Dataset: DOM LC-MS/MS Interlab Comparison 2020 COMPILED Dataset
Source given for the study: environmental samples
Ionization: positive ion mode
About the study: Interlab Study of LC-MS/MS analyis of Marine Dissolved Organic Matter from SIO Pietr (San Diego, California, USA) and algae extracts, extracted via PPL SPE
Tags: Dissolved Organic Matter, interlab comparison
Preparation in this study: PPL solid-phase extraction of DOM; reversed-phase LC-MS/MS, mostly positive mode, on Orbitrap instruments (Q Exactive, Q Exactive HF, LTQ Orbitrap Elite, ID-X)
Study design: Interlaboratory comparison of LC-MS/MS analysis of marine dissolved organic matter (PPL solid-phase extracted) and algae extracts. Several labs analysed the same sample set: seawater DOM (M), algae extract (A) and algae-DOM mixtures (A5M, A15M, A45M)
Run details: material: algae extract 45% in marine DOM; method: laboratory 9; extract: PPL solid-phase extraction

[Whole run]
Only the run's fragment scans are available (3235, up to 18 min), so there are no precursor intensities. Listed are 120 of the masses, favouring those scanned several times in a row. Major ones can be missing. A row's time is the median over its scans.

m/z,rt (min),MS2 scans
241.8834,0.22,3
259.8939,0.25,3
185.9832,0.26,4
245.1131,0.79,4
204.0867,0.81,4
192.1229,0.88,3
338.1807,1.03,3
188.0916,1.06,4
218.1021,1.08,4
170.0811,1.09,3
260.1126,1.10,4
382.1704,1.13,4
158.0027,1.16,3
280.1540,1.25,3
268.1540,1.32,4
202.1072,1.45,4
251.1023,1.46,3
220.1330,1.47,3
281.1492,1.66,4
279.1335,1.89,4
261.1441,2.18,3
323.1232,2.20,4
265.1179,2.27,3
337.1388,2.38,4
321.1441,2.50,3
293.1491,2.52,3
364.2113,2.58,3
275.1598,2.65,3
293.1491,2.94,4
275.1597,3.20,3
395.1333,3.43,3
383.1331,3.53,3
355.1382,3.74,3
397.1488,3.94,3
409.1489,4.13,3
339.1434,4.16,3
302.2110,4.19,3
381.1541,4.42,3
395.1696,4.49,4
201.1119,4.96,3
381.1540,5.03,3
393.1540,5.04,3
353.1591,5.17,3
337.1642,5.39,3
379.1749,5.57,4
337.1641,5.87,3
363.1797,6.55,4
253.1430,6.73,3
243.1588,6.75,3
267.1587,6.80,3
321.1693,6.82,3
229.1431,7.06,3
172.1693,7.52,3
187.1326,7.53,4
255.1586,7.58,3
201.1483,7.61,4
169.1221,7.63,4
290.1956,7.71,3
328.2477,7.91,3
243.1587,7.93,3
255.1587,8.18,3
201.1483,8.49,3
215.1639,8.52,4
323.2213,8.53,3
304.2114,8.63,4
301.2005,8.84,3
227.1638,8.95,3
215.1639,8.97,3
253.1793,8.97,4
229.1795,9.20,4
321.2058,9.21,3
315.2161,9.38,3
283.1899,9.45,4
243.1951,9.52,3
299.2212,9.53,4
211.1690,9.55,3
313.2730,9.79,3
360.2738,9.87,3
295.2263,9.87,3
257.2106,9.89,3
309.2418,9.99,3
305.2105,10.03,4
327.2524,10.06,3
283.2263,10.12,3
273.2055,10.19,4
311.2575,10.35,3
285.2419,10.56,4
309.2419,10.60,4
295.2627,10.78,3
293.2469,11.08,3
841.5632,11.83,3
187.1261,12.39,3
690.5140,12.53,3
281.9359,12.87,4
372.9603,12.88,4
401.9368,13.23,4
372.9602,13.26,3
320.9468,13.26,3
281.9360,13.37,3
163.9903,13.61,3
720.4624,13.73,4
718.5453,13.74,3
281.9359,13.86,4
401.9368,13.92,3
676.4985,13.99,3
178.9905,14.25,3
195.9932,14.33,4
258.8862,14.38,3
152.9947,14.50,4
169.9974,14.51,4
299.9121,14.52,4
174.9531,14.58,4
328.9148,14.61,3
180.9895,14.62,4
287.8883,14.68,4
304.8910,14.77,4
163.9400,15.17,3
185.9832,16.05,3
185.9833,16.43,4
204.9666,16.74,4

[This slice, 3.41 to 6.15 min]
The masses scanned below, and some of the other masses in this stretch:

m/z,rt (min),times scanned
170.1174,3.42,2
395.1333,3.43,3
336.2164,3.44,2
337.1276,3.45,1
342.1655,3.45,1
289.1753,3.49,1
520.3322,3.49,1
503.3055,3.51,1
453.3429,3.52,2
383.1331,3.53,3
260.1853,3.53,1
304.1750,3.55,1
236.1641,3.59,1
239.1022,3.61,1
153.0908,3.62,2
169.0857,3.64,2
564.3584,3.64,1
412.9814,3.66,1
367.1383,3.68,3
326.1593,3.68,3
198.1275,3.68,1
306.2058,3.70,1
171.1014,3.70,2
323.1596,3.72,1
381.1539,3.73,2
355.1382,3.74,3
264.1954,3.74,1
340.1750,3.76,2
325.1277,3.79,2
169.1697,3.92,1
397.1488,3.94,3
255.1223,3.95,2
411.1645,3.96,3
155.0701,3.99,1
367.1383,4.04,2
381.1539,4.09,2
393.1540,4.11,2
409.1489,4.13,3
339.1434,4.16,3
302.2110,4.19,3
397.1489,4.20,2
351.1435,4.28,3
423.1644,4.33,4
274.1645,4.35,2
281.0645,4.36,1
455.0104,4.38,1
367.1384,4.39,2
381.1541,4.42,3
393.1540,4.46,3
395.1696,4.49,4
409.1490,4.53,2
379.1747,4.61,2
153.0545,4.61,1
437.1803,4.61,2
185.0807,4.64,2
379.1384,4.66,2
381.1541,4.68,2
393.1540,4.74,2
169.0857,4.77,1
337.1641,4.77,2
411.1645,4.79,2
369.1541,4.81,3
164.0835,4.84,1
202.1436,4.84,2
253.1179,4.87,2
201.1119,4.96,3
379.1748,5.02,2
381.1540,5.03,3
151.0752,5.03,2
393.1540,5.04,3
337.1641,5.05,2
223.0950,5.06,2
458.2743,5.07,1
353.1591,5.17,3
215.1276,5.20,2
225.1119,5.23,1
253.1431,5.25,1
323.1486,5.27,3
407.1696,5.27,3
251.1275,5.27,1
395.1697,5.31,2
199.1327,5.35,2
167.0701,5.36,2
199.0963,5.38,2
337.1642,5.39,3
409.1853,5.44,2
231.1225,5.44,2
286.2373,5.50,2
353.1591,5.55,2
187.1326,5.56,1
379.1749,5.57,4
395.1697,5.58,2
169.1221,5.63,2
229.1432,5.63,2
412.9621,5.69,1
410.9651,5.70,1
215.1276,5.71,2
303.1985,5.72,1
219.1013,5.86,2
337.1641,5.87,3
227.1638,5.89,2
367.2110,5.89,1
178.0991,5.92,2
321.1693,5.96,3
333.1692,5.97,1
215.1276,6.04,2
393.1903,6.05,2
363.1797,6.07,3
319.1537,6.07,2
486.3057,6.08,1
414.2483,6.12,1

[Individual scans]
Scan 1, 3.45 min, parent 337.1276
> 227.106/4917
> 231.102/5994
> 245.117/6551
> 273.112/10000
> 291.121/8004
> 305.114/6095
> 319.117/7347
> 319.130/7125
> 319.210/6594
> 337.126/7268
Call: The ion is C17H21O7+.
Peak formulas, by exact mass: 337.126 precursor; 245.117 C15H17O3+ (C2H4O4 lost); 231.102 C14H15O3+ (C3H6O4 lost); 227.106 C15H15O2+ (C2H6O5 lost)

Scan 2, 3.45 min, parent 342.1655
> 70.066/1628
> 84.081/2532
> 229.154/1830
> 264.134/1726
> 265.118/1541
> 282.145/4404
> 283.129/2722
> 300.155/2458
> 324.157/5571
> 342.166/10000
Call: Ion C15H24N3O6+, likely [M+H]+ of C15H23N3O6; structure open. Class: Carboxylic acids and derivatives.
Peak formulas, by exact mass: 342.166 precursor; 324.157 C15H22N3O5+ (H2O lost); 283.129 C13H19N2O5+ (C2H5NO lost); 282.145 C13H20N3O4+ (C2H4O2 lost); 265.118 C13H17N2O4+ (C2H7NO2 lost); 264.134 C13H18N3O3+ (C2H6O3 lost); 229.154 C11H21N2O3+ (C4H3NO3 lost); 84.081 C5H10N+; 70.066 C4H8N+

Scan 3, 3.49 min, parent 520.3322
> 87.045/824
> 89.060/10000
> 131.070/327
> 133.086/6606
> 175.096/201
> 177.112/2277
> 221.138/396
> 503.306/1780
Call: [M+NH4]+ of undecaethylene glycol (C22H46O12); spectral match. OCCOCCOCCOCCOCCOCCOCCOCCOCCOCCOCCO. (Organic oxygen compounds > Organooxygen compounds).
Peak formulas, by exact mass: 503.306 C22H47O12+ (NH3 lost); 221.138 C10H21O5+ (piece *CCOCCOCCOCCOCCO); 177.112 C8H17O4+ (piece *CCOCCOCCOCCO); 175.096 C8H15O4+; 133.086 C6H13O3+ (piece *CCOCCOCCO); 131.070 C6H11O3+; 89.060 C4H9O2+ (piece *CCOCCO); 87.045 C4H7O2+

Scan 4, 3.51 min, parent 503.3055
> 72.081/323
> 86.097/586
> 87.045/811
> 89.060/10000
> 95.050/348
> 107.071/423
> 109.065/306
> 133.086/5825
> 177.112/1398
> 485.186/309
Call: Appears at about the same time as scan 3, and together they fit one molecule, C22H46O12, as [M+NH4]+ there and [M+H]+ here. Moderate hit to undecaethylene glycol, OCCOCCOCCOCCOCCOCCOCCOCCOCCOCCOCCO; C22H46O12 as [M+H]+. The formula is firmer than the structure. Belongs to Organic oxygen compounds / Organooxygen compounds.
Peak formulas, by exact mass: 177.112 C8H17O4+; 133.086 C6H13O3+; 107.071 C4H11O3+; 89.060 C4H9O2+; 87.045 C4H7O2+

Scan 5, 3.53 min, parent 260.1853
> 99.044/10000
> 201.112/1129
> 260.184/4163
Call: The ion is C13H26NO4+.
Peak formulas, by exact mass: 260.184 precursor; 201.112 C10H17O4+ (C3H9N lost); 99.044 C5H7O2+ (C8H19NO2 lost)

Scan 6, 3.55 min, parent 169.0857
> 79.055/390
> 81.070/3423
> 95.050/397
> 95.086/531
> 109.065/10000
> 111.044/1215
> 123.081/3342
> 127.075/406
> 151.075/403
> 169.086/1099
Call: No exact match. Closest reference: Vanylglycol, COc1cc(C(O)CO)ccc1O ([M+H-H2O]+ 167.0703), shifted by +2.0157 (+H2). Ion formula C9H13O3+. Most simply two more hydrogens (a reduced form), position undetermined. Treat the relationship as a lead only.
Peak formulas, by exact mass: 169.086 precursor; 151.075 C9H11O2+ (H2O lost); 127.075 C7H11O2+ (C2H2O lost); 123.081 C8H11O+ (CH2O2 lost); 111.044 C6H7O2+ (C3H6O lost); 109.065 C7H9O+ (C2H4O2 lost); 95.050 C6H7O+ (C3H6O2 lost); 81.070 C6H9+ (C3H4O3 lost); 79.055 C6H7+ (C3H6O3 lost)

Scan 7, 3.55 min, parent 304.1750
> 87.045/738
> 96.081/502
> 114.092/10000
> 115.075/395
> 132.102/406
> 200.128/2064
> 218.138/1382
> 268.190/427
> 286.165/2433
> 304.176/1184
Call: Ion C14H26NO6+, likely [M+H]+ of C14H25NO6; structure open.
Peak formulas, by exact mass: 304.176 precursor; 286.165 C14H24NO5+ (H2O lost); 218.138 C10H20NO4+ (C4H6O2 lost); 200.128 C10H18NO3+ (C4H8O3 lost); 132.102 C6H14NO2+ (C8H12O4 lost); 114.092 C6H12NO+ (C8H14O5 lost); 96.081 C6H10N+; 87.045 C4H7O2+

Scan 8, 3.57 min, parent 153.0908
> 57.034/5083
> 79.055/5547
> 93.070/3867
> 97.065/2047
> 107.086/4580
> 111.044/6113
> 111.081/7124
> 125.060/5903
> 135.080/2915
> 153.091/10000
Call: The ion is C9H13O2+.
Peak formulas, by exact mass: 153.091 precursor; 135.080 C9H11O+ (H2O lost); 125.060 C7H9O2+ (C2H4 lost); 111.081 C7H11O+ (C2H2O lost); 111.044 C6H7O2+ (C3H6 lost); 107.086 C8H11+ (CH2O2 lost); 97.065 C6H9O+ (C3H4O lost); 93.070 C7H9+ (C2H4O2 lost); 79.055 C6H7+ (C3H6O2 lost); 57.034 C3H5O+ (C6H8O lost)

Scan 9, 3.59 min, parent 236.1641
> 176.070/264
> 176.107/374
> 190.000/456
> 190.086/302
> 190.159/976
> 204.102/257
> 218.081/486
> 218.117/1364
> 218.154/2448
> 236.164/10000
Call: The ion is C14H22NO2+.
Peak formulas, by exact mass: 236.164 precursor; 218.154 C14H20NO+ (H2O lost); 190.159 C13H20N+ (CH2O2 lost); 176.107 C11H14NO+ (C3H8O lost)

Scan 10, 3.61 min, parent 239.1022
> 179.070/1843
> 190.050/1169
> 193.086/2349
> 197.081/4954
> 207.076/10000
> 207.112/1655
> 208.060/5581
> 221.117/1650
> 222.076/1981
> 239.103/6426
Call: The ion is C11H15N2O4+.
Peak formulas, by exact mass: 239.103 precursor; 222.076 C11H12NO4+ (NH3 lost); 208.060 C10H10NO4+ (CH5N lost); 207.076 C10H11N2O3+ (CH4O lost); 197.081 C10H13O4+ (CH2N2 lost); 190.050 C10H8NO3+; 179.070 C10H11O3+ (CH4N2O lost)

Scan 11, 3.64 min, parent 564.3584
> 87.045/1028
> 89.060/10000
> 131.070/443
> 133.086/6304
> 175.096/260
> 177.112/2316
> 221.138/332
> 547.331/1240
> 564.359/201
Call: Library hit: dodecaethylene glycol; C24H50O13; [M+NH4]+; OCCOCCOCCOCCOCCOCCOCCOCCOCCOCCOCCOCCO.
Peak formulas, by exact mass: 564.359 precursor; 221.138 C10H21O5+ (piece *CCOCCOCCOCCOCCO); 177.112 C8H17O4+ (piece *CCOCCOCCOCCO); 175.096 C8H15O4+; 133.086 C6H13O3+ (piece *CCOCCOCCO); 131.070 C6H11O3+; 89.060 C4H9O2+ (piece *CCOCCO); 87.045 C4H7O2+

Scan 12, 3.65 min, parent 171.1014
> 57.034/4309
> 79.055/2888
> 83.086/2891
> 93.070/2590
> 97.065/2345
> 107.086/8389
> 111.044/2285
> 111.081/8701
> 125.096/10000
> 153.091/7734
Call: Ion C9H15O3+, likely [M+H]+ of C9H14O3; structure open.
Peak formulas, by exact mass: 153.091 C9H13O2+ (H2O lost); 125.096 C8H13O+ (CH2O2 lost); 111.081 C7H11O+ (C2H4O2 lost); 111.044 C6H7O2+ (C3H8O lost); 107.086 C8H11+ (CH2O2 + H2O lost); 97.065 C6H9O+ (C3H6O2 lost); 93.070 C7H9+ (C2H6O3 lost); 83.086 C6H11+ (C3H4O3 lost); 79.055 C6H7+ (C3H8O3 lost); 57.034 C3H5O+ (C6H10O2 lost)

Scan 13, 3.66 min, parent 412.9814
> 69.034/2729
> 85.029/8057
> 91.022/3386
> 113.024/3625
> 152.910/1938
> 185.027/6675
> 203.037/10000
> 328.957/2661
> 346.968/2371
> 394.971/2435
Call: Likely metal adduct ion.

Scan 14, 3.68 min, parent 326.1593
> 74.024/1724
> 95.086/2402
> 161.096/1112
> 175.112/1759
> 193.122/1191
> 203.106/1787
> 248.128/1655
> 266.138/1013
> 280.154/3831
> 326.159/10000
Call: Ion C16H24NO6+, likely [M+H]+ of C16H23NO6; structure open. Class: Carboxylic acids and derivatives.
Peak formulas, by exact mass: 326.159 precursor; 280.154 C15H22NO4+ (CH2O2 lost); 266.138 C14H20NO4+ (C2H4O2 lost); 248.128 C14H18NO3+ (C2H6O3 lost); 203.106 C13H15O2+ (C3H9NO4 lost); 193.122 C12H17O2+ (C4H7NO4 lost); 175.112 C12H15O+ (C4H9NO5 lost); 161.096 C11H13O+ (C5H11NO5 lost); 95.086 C7H11+; 74.024 C2H4NO2+
Structure candidates for C16H23NO6 [M+H]+, most likely first: COC(=O)C(C)C=CC=C(C)C1CNC(C(=O)O)C1CC(=O)O (in silico) 8%; CC(=CC=CC(C)(C)C(=O)O)C1CNC(C(=O)O)C1CC(=O)O 4%; COC(=O)C1NCC(C(C)=CC=CC(C)C(=O)O)C1CC(=O)O (in silico) 3%; COC(=O)CC1C(C(C)=CC=CC(C)C(=O)O)CNC1C(=O)O (in silico) 3%; other 82%

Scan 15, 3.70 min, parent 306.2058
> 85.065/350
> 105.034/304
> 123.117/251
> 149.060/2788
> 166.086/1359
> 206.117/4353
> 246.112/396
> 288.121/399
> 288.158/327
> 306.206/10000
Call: Ion C18H28NO3+, likely [M+H]+ of C18H27NO3; structure open. Class: Benzene and substituted derivatives.
Peak formulas, by exact mass: 306.206 precursor; 206.117 C12H16NO2+ (C6H12O lost); 166.086 C9H12NO2+ (C9H16O lost); 149.060 C9H9O2+ (C9H19NO lost); 123.117 C9H15+ (C9H13NO3 lost); 105.034 C7H5O+; 85.065 C5H9O+
Structure candidates for C18H27NO3 [M+H]+, most likely first: CC1(C)CC(O)CC(C)(C)N1CCOC(=O)c1ccccc1 (in silico) 20%; other 80%

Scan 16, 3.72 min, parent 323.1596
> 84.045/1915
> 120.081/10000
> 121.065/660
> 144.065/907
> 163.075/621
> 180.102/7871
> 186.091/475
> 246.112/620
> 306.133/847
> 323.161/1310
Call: Ion C16H23N2O5+, likely [M+H]+ of C16H22N2O5; structure open. Class: Carboxylic acids and derivatives.
Peak formulas, by exact mass: 323.161 precursor; 306.133 C16H20NO5+ (NH3 lost); 246.112 C14H16NO3+ (C2H7NO2 lost); 186.091 C12H12NO+ (C4H11NO4 lost); 180.102 C10H14NO2+ (C6H9NO3 lost); 163.075 C10H11O2+ (C6H12N2O3 lost); 144.065 C6H10NO3+ (C10H13NO2 lost); 121.065 C8H9O+; 120.081 C8H10N+; 84.045 C4H6NO+
Structure candidates for C16H22N2O5 [M+H]+, most likely first: COC(=O)C(N)CCC(=O)NC(Cc1ccccc1)C(=O)OC (in silico) 19%; other 81%

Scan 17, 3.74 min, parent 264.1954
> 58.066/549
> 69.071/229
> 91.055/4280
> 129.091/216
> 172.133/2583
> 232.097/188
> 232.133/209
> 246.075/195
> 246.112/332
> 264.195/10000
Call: Ion C16H26NO2+, likely [M]+ of C16H26NO2; structure open.
Peak formulas, by exact mass: 264.195 precursor; 172.133 C9H18NO2+ (C7H8 lost); 129.091 C7H13O2+ (C9H13N lost); 91.055 C7H7+ (C9H19NO2 lost); 69.071 C5H9+ (C11H17NO2 lost); 58.066 C3H8N+
Structure candidates, most likely first: COC(=O)CCCCC[N+](C)(C)Cc1ccccc1 as [M]+ (in silico) 21%; methyl 6-[benzyl(ethyl)amino]hexanoate, CCN(CCCCCC(=O)OC)Cc1ccccc1 as [M+H]+ 9%; other 70%

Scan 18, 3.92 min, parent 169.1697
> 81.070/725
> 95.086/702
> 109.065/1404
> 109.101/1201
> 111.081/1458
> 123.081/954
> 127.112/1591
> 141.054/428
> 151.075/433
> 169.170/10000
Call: Best ion formula, uncertain: C10H21N2+. Another ion of the same compound would help confirm this.

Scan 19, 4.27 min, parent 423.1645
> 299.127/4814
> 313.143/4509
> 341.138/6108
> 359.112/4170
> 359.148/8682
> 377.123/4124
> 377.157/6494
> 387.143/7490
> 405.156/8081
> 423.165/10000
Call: Ion C21H27O9+, likely [M+H]+ of C21H26O9; structure open.
Peak formulas, by exact mass: 423.165 precursor; 405.156 C21H25O8+ (H2O lost); 341.138 C20H21O5+; 299.127 C18H19O4+ (C3H8O5 lost)

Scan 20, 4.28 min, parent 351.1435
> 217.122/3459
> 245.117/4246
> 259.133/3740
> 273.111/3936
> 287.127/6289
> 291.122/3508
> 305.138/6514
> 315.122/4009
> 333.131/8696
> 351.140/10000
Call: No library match. No formula scored well.

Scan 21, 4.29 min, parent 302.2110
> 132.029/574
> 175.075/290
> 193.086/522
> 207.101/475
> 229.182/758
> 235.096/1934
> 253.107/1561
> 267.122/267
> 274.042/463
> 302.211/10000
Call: Best ion formula, uncertain: C19H28NO2+. Another ion of the same compound would help confirm this.

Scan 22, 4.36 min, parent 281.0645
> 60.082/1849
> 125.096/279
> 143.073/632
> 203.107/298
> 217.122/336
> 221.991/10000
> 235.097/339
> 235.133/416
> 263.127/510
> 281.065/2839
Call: The ion is C13H18BrN2+.
Peak formulas, by exact mass: 281.065 precursor; 221.991 C10H9BrN+ (C3H9N lost); 60.082 C3H10N+
Structure candidates for C13H18BrN2 [M]+, most likely first: 2-(5-bromo-1H-indol-3-yl)ethyl-trimethylazanium, C[N+](C)(C)CCc1c[nH]c2ccc(Br)cc12 7%; C[N+](C)(C)CCc1c[nH]c2cc(Br)ccc12 (in silico) 6%; other 87%

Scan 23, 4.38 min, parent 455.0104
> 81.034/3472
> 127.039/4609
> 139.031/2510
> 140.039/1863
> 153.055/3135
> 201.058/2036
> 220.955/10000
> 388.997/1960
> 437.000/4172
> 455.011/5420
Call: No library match. No formula scored well. Fragments with one fitting formula: 153.055 C8H9O3+, 127.039 C6H7O3+, 81.034 C5H5O+.

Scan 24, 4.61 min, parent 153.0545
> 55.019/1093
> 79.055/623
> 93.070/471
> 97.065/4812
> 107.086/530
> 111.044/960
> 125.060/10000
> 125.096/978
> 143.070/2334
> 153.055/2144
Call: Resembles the [M+H]+ spectrum of Hydroquinone (Oc1ccc(O)cc1, m/z 111.0441); the precursor differs by +C2H2O. So [M+H]+ of C8H8O3. Suggests an acetyl group added. The formula is firmer than the structure.
Peak formulas, by exact mass: 153.055 precursor; 125.060 C7H9O2+ (CO lost); 111.044 C6H7O2+ (C2H2O lost); 97.065 C6H9O+ (C2O2 lost); 55.019 C3H3O+ (C5H6O2 lost)

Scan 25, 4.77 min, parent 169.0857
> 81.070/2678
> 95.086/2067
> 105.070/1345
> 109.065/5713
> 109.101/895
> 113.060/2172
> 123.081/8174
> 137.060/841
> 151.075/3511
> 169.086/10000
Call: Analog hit: Hydroxyphenyllactic acid | O=C(O)C(O)Cc1ccc(O)cc1 | [M+H]+ | delta -13.9793 | +H2 -O. Likely C9H12O3, observed as [M+H]+. The scaffold is a hypothesis.
Peak formulas, by exact mass: 169.086 precursor; 151.075 C9H11O2+ (H2O lost); 137.060 C8H9O2+ (CH4O lost); 123.081 C8H11O+ (CH2O2 lost); 113.060 C6H9O2+ (C3H4O lost); 109.065 C7H9O+ (C2H4O2 lost); 105.070 C8H9+ (CH2O2 + H2O lost); 95.086 C7H11+ (C2H2O3 lost); 81.070 C6H9+ (C3H4O3 lost)

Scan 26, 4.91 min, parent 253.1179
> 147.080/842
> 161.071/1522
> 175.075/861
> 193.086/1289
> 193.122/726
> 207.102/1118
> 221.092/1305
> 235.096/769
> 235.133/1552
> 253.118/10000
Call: Ion C12H17N2O4+, likely [M+H]+ of C12H16N2O4; structure open.
Peak formulas, by exact mass: 253.118 precursor; 221.092 C11H13N2O3+ (CH4O lost); 193.086 C11H13O3+ (CH4N2O lost); 175.075 C11H11O2+ (CH6N2O2 lost); 161.071 C9H9N2O+ (C3H8O3 lost); 147.080 C10H11O+ (C2H6N2O3 lost)

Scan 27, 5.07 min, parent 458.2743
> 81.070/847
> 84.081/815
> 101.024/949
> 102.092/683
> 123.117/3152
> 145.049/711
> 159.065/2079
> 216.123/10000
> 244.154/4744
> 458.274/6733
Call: [M+H]+ of C23H39NO8; best candidate, uncertain: CCCOC(=O)CCC(=O)OC1CC(C)(C)N(CCOC(=O)CCC(=O)OC)C(C)(C)C1.
Peak formulas, by exact mass: 458.274 precursor; 244.154 C12H22NO4+; 216.123 C10H18NO4+; 159.065 C7H11O4+; 145.049 C6H9O4+; 123.117 C9H15+; 102.092 C5H12NO+; 101.024 C4H5O3+; 84.081 C5H10N+; 81.070 C6H9+
Structure candidates for C23H39NO8 [M+H]+, most likely first: CCCOC(=O)CCC(=O)OC1CC(C)(C)N(CCOC(=O)CCC(=O)OC)C(C)(C)C1 63%; other 37%

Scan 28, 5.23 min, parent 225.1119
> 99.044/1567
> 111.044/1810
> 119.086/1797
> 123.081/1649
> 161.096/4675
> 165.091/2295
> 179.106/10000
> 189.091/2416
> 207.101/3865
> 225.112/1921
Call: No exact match. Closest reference: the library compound, CC(C(=O)O)=C1CCC2(C)CCC(O)C(C)C2C1=O ([M+H]+ 267.1591), shifted by -42.0470 (-C3H6). So [M+H]+ of C12H16O4. The scaffold is a hypothesis.
Peak formulas, by exact mass: 225.112 precursor; 207.101 C12H15O3+ (H2O lost); 189.091 C12H13O2+ (2 H2O lost); 179.106 C11H15O2+ (CH2O2 lost); 165.091 C10H13O2+ (C2H4O2 lost); 161.096 C11H13O+ (CH2O2 + H2O lost); 123.081 C8H11O+ (C4H6O3 lost); 119.086 C9H11+ (C3H6O4 lost)

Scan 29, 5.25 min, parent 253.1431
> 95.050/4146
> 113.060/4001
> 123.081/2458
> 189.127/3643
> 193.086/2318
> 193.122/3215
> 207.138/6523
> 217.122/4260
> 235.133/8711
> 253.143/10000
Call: Level 3: related to the [M+H-H2O]+ ion of artemisinin, CC1CCC2C(C)C(=O)OC3OC4(C)CCC1C32OO4, with -C (-12.0000 Da). That gives C14H21O4+. Treat the relationship as a lead only.
Peak formulas, by exact mass: 253.143 precursor; 235.133 C14H19O3+ (H2O lost); 217.122 C14H17O2+ (2 H2O lost); 207.138 C13H19O2+ (CH2O2 lost); 193.122 C12H17O2+ (C2H4O2 lost); 189.127 C13H17O+ (CH2O2 + H2O lost); 123.081 C8H11O+ (C6H10O3 lost); 113.060 C6H9O2+ (C8H12O2 lost); 95.050 C6H7O+ (C8H14O3 lost)

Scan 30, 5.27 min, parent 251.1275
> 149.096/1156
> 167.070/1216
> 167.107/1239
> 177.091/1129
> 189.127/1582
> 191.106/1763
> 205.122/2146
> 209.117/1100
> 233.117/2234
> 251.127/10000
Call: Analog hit: Terrecyclic Acid | C=C1C(=O)CC2C3CCC(C(=O)O)C12CC3(C)C | [M+H]+ | delta +1.9793 | +O -CH2. That gives C14H18O4 ([M+H]+). The formula is firmer than the structure.
Peak formulas, by exact mass: 251.127 precursor; 233.117 C14H17O3+ (H2O lost); 209.117 C12H17O3+ (C2H2O lost); 205.122 C13H17O2+ (CH2O2 lost); 191.106 C12H15O2+ (C2H4O2 lost); 189.127 C13H17O+ (CH2O3 lost); 177.091 C11H13O2+ (C3H6O2 lost); 167.070 C9H11O3+ (C5H8O lost); 149.096 C10H13O+ (C4H6O3 lost)

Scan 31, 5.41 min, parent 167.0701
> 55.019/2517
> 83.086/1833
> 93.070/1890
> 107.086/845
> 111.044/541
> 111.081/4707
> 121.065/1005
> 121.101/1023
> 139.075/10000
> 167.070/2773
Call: Level 3: related to the [M+H]+ ion of Hydroquinone, Oc1ccc(O)cc1, with +C3H4O (+56.0262 Da). That gives C9H10O3 ([M+H]+). The link is tentative.
Peak formulas, by exact mass: 167.070 precursor; 139.075 C8H11O2+ (CO lost); 121.065 C8H9O+ (CH2O2 lost); 111.081 C7H11O+ (C2O2 lost); 111.044 C6H7O2+ (C3H4O lost); 55.019 C3H3O+ (C6H8O2 lost)

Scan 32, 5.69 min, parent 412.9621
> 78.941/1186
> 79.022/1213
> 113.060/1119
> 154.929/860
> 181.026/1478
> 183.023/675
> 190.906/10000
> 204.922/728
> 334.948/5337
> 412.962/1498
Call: Likely inorganic or metal-containing ion.

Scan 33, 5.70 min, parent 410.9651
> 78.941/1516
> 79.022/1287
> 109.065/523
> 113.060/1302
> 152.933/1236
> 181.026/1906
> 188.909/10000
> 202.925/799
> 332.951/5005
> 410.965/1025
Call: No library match. No formula scored well. Fragments with one fitting formula: 113.060 C6H9O2+, 109.065 C7H9O+.

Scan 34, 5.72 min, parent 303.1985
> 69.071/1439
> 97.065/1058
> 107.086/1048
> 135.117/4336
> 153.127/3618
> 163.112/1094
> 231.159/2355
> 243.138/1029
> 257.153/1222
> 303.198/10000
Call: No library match. No formula scored well. Fragments with one fitting formula: 153.127 C10H17O+, 97.065 C6H9O+.

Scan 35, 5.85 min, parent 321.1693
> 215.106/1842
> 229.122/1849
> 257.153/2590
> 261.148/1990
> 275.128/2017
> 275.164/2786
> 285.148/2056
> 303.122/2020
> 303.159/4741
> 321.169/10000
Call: Ion C18H25O5+, likely [M+H]+ of C18H24O5; structure open.
Peak formulas, by exact mass: 321.169 precursor; 285.148 C18H21O3+ (2 H2O lost); 275.164 C17H23O3+ (CH2O2 lost); 275.128 C16H19O4+ (C2H6O lost); 261.148 C16H21O3+ (C2H4O2 lost); 257.153 C17H21O2+ (CH2O2 + H2O lost); 229.122 C15H17O2+ (C3H8O3 lost); 215.106 C14H15O2+ (C4H10O3 lost)

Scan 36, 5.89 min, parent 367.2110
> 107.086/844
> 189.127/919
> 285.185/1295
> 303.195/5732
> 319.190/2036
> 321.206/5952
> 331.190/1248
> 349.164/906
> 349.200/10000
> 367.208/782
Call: Ion C20H31O6+, likely [M+H]+ of C20H30O6; structure open.
Peak formulas, by exact mass: 367.208 precursor; 331.190 C20H27O4+ (2 H2O lost); 321.206 C19H29O4+ (CH2O2 lost); 319.190 C19H27O4+ (CH4O2 lost); 303.195 C19H27O3+ (CH2O2 + H2O lost); 285.185 C19H25O2+; 189.127 C13H17O+ (C7H14O5 lost); 107.086 C8H11+

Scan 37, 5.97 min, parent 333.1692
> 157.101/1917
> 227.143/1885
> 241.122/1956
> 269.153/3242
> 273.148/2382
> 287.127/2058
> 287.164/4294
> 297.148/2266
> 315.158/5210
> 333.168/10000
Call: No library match. No formula scored well. Losses from the precursor: 2 H2O to 297.148, CH2O2 to 287.164, C2H6O to 287.127, CH2O2 + H2O to 269.153. Fragments with one fitting formula: 157.101 C12H13+.

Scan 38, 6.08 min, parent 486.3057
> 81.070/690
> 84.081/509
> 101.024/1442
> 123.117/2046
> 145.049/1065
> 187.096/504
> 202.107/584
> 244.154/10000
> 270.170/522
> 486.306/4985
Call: Best ion formula, uncertain: C25H44NO8+.
Peak formulas, by exact mass: 486.306 precursor; 270.170 C14H24NO4+; 244.154 C12H22NO4+; 202.107 C9H16NO4+; 187.096 C9H15O4+; 145.049 C6H9O4+; 123.117 C9H15+; 101.024 C4H5O3+; 84.081 C5H10N+; 81.070 C6H9+
Structure candidates for C25H43NO8 [M+H]+, most likely first: CC(C)OC(=O)CCC(=O)OCCN1C(C)(C)CC(OC(=O)CCC(=O)OC(C)C)CC1(C)C (in silico) 11%; other 89%

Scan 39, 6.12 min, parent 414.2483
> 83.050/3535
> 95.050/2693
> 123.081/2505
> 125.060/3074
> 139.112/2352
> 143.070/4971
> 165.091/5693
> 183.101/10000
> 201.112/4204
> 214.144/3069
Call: Ion C21H36NO7+, likely [M+H]+ of C21H35NO7; structure open.
Peak formulas, by exact mass: 214.144 C11H20NO3+; 201.112 C10H17O4+; 183.101 C10H15O3+; 165.091 C10H13O2+; 143.070 C7H11O3+; 139.112 C9H15O+; 125.060 C7H9O2+; 123.081 C8H11O+; 95.050 C6H7O+; 83.050 C5H7O+

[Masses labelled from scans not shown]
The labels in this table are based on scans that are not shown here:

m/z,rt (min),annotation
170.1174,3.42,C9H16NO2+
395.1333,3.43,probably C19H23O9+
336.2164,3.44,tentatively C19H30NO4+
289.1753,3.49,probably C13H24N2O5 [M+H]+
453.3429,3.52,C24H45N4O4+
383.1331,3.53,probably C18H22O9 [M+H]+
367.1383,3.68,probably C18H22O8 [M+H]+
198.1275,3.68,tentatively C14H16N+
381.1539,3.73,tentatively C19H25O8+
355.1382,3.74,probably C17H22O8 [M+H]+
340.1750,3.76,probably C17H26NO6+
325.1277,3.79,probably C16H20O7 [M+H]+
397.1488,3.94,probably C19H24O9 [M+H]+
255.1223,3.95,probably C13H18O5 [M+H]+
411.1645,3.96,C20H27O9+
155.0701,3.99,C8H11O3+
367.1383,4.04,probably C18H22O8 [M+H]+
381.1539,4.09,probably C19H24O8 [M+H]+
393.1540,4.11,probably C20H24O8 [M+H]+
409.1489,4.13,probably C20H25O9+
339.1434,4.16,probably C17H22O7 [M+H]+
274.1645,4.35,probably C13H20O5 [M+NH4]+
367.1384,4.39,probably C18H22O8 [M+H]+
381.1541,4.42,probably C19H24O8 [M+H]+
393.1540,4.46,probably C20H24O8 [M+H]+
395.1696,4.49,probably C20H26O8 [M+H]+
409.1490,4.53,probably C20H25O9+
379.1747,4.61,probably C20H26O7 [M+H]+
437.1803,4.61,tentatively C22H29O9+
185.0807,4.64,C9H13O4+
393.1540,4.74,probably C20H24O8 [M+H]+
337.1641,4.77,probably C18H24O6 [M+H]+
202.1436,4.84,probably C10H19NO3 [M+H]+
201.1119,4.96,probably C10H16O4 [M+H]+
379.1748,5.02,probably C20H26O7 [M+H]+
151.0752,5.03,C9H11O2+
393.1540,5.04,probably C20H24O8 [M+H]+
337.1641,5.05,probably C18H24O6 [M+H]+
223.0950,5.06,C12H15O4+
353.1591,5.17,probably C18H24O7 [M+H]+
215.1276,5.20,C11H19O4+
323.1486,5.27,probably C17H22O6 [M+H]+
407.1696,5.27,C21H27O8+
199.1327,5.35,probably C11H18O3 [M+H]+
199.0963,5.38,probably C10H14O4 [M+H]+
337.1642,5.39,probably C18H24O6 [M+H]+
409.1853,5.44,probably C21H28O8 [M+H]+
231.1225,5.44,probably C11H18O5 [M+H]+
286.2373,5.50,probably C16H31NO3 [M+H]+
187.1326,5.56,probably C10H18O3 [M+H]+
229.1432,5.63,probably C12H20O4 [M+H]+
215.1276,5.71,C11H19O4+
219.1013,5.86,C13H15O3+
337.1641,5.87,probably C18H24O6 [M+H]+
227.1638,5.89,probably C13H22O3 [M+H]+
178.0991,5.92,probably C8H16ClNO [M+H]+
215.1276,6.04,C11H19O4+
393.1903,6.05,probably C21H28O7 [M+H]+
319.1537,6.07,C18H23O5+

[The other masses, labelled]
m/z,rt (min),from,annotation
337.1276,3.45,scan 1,C17H21O7+
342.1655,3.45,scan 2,probably C15H23N3O6 [M+H]+
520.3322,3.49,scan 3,"putatively undecaethylene glycol, C22H46O12 [M+NH4]+, usually a lab contaminant"
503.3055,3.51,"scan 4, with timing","probably [M+H]+ of the molecule that gives 520.3322 (putatively undecaethylene glycol), usually a lab contaminant"
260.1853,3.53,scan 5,C13H26NO4+
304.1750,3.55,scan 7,probably C14H25NO6 [M+H]+
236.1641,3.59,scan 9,C14H22NO2+
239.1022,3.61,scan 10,C11H15N2O4+
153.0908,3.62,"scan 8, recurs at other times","C9H13O2+ (perhaps background, or a peak's tail)"
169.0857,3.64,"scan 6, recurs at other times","C9H13O3+ (perhaps background, or a peak's tail)"
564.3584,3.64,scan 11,"putatively dodecaethylene glycol, C24H50O13 [M+NH4]+, usually a lab contaminant"
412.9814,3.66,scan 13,probably a metal adduct ion
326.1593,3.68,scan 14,probably C16H23NO6 [M+H]+
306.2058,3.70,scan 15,probably C18H27NO3 [M+H]+
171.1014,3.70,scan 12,probably C9H14O3 [M+H]+
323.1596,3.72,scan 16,probably C16H22N2O5 [M+H]+
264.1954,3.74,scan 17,probably C16H26NO2 [M]+
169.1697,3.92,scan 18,tentatively C10H21N2+
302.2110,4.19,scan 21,tentatively C19H28NO2+
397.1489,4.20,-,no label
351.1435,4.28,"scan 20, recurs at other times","no label (perhaps background, or a peak's tail)"
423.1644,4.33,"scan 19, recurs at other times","probably C21H26O9 [M+H]+ (perhaps background, or a peak's tail)"
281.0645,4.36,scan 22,C13H18BrN2+
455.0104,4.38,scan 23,no label
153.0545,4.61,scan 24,probably C8H8O3 [M+H]+
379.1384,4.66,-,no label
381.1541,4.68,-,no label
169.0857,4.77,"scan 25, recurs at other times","probably C9H12O3 [M+H]+ (perhaps background, or a peak's tail)"
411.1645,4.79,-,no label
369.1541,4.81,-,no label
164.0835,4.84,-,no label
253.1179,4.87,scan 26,probably C12H16N2O4 [M+H]+
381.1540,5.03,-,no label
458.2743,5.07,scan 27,"tentatively CCCOC(=O)CCC(=O)OC1CC(C)(C)N(CCOC(=O)CCC(=O)OC)C(C)(C)C1, C23H39NO8 [M+H]+, usually a lab contaminant"
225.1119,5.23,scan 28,probably C12H16O4 [M+H]+
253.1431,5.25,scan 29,C14H21O4+
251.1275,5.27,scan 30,probably C14H18O4 [M+H]+
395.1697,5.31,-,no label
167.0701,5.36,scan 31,probably C9H10O3 [M+H]+
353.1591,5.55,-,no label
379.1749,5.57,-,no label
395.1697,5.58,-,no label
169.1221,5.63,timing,probably [M+H-H2O]+ of the molecule that gives 187.1326 (C10H18O3)
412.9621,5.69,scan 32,probably an inorganic or metal-containing ion
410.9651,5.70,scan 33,no label
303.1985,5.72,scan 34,no label
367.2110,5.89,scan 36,probably C20H30O6 [M+H]+
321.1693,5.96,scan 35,probably C18H24O5 [M+H]+
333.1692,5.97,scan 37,no label
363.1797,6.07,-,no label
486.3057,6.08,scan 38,tentatively C25H44NO8+
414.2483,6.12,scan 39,probably C21H35NO7 [M+H]+

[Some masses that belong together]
- At 3.49 min, 2 masses probably come from one molecule, putatively undecaethylene glycol (C22H46O12), usually a lab contaminant: 520.3322 [M+NH4]+ and 503.3055 [M+H]+.
- At 5.56 min, 2 masses probably come from one molecule, C10H18O3: 187.1326 [M+H]+ and 169.1221 [M+H-H2O]+.